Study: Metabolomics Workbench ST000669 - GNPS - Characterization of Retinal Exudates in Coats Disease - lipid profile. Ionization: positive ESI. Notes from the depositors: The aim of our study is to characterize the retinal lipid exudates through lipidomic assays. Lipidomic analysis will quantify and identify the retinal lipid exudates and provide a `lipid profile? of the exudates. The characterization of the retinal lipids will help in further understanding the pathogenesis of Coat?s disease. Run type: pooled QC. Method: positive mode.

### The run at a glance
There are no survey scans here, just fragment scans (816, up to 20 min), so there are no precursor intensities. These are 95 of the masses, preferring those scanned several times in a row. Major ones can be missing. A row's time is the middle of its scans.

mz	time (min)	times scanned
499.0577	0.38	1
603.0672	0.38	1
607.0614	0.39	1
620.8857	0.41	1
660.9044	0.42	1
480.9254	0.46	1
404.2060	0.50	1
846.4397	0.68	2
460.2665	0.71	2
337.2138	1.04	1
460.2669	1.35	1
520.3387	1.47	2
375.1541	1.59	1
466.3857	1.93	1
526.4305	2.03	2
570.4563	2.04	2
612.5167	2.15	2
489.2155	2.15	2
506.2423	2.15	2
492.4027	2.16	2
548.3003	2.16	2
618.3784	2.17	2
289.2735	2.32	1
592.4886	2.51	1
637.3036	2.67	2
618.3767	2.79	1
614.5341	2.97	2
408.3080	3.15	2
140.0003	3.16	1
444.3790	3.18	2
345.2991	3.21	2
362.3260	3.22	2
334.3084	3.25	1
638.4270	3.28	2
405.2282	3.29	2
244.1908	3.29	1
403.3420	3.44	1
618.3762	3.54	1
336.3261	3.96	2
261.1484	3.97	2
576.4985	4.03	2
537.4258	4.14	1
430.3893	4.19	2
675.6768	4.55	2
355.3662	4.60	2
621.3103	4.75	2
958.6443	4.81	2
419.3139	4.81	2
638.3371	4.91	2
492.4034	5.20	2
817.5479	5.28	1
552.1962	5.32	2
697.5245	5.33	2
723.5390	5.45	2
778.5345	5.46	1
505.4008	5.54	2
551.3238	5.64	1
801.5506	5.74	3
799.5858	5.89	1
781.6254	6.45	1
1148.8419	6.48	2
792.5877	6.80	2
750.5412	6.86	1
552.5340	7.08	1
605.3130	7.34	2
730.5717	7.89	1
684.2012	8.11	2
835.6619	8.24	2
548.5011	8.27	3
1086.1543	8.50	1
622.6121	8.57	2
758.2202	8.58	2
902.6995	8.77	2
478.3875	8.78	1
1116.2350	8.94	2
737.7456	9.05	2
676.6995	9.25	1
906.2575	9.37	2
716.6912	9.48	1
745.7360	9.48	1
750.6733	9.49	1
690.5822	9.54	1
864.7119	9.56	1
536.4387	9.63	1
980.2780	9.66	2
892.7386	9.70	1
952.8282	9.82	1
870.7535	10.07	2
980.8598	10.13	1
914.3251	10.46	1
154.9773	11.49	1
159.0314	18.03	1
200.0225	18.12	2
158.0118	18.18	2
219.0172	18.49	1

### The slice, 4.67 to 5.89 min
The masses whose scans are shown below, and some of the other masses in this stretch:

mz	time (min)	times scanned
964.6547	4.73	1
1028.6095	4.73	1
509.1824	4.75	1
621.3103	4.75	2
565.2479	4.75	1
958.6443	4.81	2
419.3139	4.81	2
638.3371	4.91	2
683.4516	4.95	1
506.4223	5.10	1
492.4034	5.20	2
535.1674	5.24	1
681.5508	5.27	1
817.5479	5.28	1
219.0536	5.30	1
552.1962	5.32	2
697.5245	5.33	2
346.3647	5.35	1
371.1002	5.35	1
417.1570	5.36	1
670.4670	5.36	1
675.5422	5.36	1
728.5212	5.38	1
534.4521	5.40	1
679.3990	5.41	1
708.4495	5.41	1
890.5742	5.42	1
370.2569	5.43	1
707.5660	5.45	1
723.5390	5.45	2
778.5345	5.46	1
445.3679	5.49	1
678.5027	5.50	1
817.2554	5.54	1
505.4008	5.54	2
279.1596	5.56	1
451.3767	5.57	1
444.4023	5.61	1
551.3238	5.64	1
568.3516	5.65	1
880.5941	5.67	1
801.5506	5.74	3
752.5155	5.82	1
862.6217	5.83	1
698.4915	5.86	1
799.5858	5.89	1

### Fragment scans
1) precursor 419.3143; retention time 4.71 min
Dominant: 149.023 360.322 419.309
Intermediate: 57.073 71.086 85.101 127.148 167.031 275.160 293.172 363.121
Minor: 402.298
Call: Fragments with one fitting formula: 127.148 C9H19+, 85.101 C6H13+, 71.086 C5H11+. No formula scored well. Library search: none.

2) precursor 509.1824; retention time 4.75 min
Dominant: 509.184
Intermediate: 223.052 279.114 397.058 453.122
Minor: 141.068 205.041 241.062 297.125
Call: Likely metal adduct ion.

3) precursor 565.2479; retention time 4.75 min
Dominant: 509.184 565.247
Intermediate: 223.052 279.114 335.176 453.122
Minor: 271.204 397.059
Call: Tentative composition C29H43O7P2+.
Annotated peaks:
223.052 C11H12O3P+
271.204 C19H27O+
397.059 C17H19O7P2+ (C12H24 lost)
453.122 C21H27O7P2+ (C8H16 lost)
509.184 C25H35O7P2+ (C4H8 lost)
565.247 C29H43O7P2+ (precursor)

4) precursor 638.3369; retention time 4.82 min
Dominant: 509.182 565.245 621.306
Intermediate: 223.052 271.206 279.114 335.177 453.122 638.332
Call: Tentative composition C33H54NO7P2+.
Candidates for C33H50O7P2 [M+NH4]+, with the chance of each:
CC(C)(C)c1ccc(OP2OCC3(CO2)COP(=O)(Oc2ccc(C(C)(C)C)cc2C(C)(C)C)OC3)c(C(C)(C)C)c1 (0.39)
not listed (0.61)
Annotated peaks:
223.052 C11H12O3P+
271.206 C19H27O+
279.114 C15H20O3P+
453.122 C21H27O7P2+ (C12H27N lost)
509.182 C25H35O7P2+ (C8H19N lost)
565.245 C29H43O7P2+ (C4H11N lost)
638.332 C33H54NO7P2+ (precursor)

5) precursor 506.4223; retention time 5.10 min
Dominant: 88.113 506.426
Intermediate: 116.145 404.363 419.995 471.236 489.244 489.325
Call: Fragments with one fitting formula: 88.113 C5H14N+. Ranked ion formulas (unconfirmed): C31H56NO4+ 0.09. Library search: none.

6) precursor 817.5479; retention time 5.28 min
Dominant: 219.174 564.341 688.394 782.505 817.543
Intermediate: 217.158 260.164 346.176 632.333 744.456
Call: Ion C48H73N4O7+, likely [M+NH4]+ of C48H69N3O7; structure open.
Candidates for C48H69N3O7 [M+NH4]+, with the chance of each:
CC(C)(C)c1cc(Cn2c(=O)n(Cc3cc(C(C)(C)C)c(O)c(C(C)(C)C)c3)c(=O)n(C(O)c3cc(C(C)(C)C)c(O)c(C(C)(C)C)c3)c2=O)cc(C(C)(C)C)c1O (in silico) (0.12)
CC(C)(C)c1cc(Cn2c(=O)n(Cc3cc(C(C)(C)C)c(O)c(C(C)(C)C)c3)c(=O)n(Cc3cc(C(C)(C)C)c(O)c(C(C)(C)CO)c3)c2=O)cc(C(C)(C)C)c1O (in silico) (0.04)
not listed (0.84)
Annotated peaks:
217.158 C15H21O+
219.174 C15H23O+
260.164 C16H22NO2+
346.176 C18H24N3O4+
564.341 C33H46N3O5+
632.333 C36H46N3O7+ (C12H27N lost)
688.394 C40H54N3O7+ (C8H19N lost)
744.456 C44H62N3O7+ (C4H11N lost)
782.505 C48H68N3O6+ (H2O + NH3 lost)
817.543 C48H73N4O7+ (precursor)

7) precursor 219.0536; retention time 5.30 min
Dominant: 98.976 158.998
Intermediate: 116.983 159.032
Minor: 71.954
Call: Likely metal adduct ion.

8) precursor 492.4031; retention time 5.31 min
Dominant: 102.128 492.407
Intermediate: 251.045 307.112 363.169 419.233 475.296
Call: Fragments with one fitting formula: 102.128 C6H16N+. Ranked ion formulas (unconfirmed): C30H54NO4+ 0.25. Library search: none.

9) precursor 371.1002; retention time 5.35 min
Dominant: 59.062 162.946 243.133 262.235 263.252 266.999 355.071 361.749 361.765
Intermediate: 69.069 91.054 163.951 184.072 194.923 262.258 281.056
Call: Fragments with one fitting formula: 91.054 C7H7+, 69.069 C5H9+. No formula scored well. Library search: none.

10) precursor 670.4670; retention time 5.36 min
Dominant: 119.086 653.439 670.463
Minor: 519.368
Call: Ion C40H64NO7+, likely [M+NH4]+ of C40H60O7; structure open.
Annotated peaks:
119.086 C9H11+
519.368 C31H51O6+ (C9H13NO lost)
653.439 C40H61O7+ (NH3 lost)
670.463 C40H64NO7+ (precursor)

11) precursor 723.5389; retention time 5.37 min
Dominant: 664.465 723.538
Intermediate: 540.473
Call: Tentatively the lipid SM 34:2;O2 (C39H77N2O6P, [M+Na]+).
Annotated peaks:
664.465 C36H68NNaO6P+ (C3H9N lost)
723.538 C39H77N2NaO6P+ (precursor)

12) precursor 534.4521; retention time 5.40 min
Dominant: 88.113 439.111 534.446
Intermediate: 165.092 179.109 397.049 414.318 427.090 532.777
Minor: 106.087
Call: Fragments with one fitting formula: 165.092 C10H13O2+, 88.113 C5H14N+. No formula scored well. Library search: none.

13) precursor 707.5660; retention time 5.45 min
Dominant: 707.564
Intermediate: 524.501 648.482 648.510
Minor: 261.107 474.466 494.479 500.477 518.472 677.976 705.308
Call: Ranked ion formulas (unconfirmed): C38H80N2O7P+ 0.09. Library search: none.

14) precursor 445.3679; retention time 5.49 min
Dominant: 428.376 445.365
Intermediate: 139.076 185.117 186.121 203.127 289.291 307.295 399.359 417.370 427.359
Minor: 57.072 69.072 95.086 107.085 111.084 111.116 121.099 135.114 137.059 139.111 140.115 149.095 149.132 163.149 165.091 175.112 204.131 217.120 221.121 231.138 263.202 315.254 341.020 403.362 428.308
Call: Tentative composition C29H49O3+. This spectrum alone may not be enough to confirm it.

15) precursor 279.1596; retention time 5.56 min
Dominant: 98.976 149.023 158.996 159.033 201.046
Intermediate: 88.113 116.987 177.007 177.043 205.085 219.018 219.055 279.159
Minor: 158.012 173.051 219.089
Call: Probably not a sample metabolite as such: calcium adduct ion, CaC10H27N2O4+.

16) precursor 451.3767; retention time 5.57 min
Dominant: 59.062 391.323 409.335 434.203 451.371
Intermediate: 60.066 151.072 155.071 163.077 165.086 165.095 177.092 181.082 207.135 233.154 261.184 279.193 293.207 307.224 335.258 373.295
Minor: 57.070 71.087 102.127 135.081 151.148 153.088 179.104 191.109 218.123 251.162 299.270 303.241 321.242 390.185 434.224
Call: Fragments with one fitting formula: 151.148 C11H19+, 102.127 C6H16N+, 57.070 C4H9+. No formula scored well. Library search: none.

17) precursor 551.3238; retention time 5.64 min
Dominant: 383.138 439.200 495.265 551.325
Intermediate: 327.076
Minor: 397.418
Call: Tentative composition C34H48O4P+. This ion alone may not settle the call.

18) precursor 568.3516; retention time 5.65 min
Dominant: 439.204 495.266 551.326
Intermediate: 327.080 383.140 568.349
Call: Ion C34H51NO4P+, likely [M+NH4]+ of C34H47O4P; structure open.
Candidates for C34H47O4P [M+NH4]+, with the chance of each:
bis(2,4-ditert-butylphenyl) phenyl phosphate, CC(C)(C)c1ccc(OP(=O)(Oc2ccccc2)Oc2ccc(C(C)(C)C)cc2C(C)(C)C)c(C(C)(C)C)c1 (0.22)
CC(C)(C)c1ccc(OP(=O)(Oc2ccc(C(C)(C)C)cc2)Oc2ccc(C(C)(C)C)cc2C(C)(C)C)cc1 (in silico) (0.12)
not listed (0.66)
Annotated peaks:
327.080 C18H16O4P+
383.140 C22H24O4P+ (C12H27N lost)
439.204 C26H32O4P+ (C8H19N lost)
495.266 C30H40O4P+ (C4H11N lost)
551.326 C34H48O4P+ (NH3 lost)

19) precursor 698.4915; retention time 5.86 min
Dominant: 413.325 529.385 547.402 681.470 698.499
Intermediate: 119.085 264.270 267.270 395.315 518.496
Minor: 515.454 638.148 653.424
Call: Precursor loses NH3 to 681.470. Fragments with one fitting formula: 119.085 C9H11+. No formula scored well. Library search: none.

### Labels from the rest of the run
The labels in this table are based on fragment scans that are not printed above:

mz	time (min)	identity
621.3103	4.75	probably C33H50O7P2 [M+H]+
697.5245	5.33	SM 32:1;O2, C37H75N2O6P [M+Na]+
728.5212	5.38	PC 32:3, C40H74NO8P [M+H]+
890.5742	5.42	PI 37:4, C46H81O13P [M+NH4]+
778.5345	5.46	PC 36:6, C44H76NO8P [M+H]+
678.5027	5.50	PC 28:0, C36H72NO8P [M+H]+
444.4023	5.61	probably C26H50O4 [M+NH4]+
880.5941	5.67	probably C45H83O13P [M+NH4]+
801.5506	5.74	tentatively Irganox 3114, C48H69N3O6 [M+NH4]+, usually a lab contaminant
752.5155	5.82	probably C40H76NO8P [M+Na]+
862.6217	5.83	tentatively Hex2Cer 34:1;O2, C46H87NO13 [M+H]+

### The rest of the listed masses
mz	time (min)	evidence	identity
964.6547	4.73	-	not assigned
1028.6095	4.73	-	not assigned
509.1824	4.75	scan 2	probably a metal adduct ion
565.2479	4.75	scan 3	tentatively C29H43O7P2+
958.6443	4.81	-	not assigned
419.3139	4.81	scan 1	not assigned
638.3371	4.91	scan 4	tentatively C33H54NO7P2+
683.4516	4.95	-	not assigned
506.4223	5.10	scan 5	not assigned
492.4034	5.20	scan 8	not assigned
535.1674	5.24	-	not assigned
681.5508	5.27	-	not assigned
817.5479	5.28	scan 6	probably C48H69N3O7 [M+NH4]+
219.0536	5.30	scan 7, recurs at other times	probably a metal adduct ion (perhaps background, or a peak's tail)
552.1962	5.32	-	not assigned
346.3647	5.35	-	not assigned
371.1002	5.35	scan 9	not assigned
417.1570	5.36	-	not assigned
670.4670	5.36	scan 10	probably C40H60O7 [M+NH4]+
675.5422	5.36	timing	probably [M+H]+ of the molecule that gives 697.5245 (SM 32:1;O2)
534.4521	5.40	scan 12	not assigned
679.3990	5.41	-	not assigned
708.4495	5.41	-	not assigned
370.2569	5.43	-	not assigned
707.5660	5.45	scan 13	not assigned
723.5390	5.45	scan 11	tentatively SM 34:2;O2, C39H77N2O6P [M+Na]+
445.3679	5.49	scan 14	tentatively C29H49O3+
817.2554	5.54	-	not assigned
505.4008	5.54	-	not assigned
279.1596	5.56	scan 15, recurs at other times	probably a calcium adduct ion (perhaps background, or a peak's tail)
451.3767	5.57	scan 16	not assigned
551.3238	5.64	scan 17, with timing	probably [M+H]+ of the molecule that gives 568.3516 (C34H47O4P)
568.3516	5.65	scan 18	probably C34H47O4P [M+NH4]+
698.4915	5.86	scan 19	not assigned
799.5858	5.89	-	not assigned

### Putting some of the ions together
- At 5.33 min, 2 masses probably come from one molecule, SM 32:1;O2 (C37H75N2O6P): 697.5245 [M+Na]+ and 675.5422 [M+H]+.
- At 5.65 min, 2 masses probably come from one molecule, C34H47O4P: 568.3516 [M+NH4]+ and 551.3238 [M+H]+.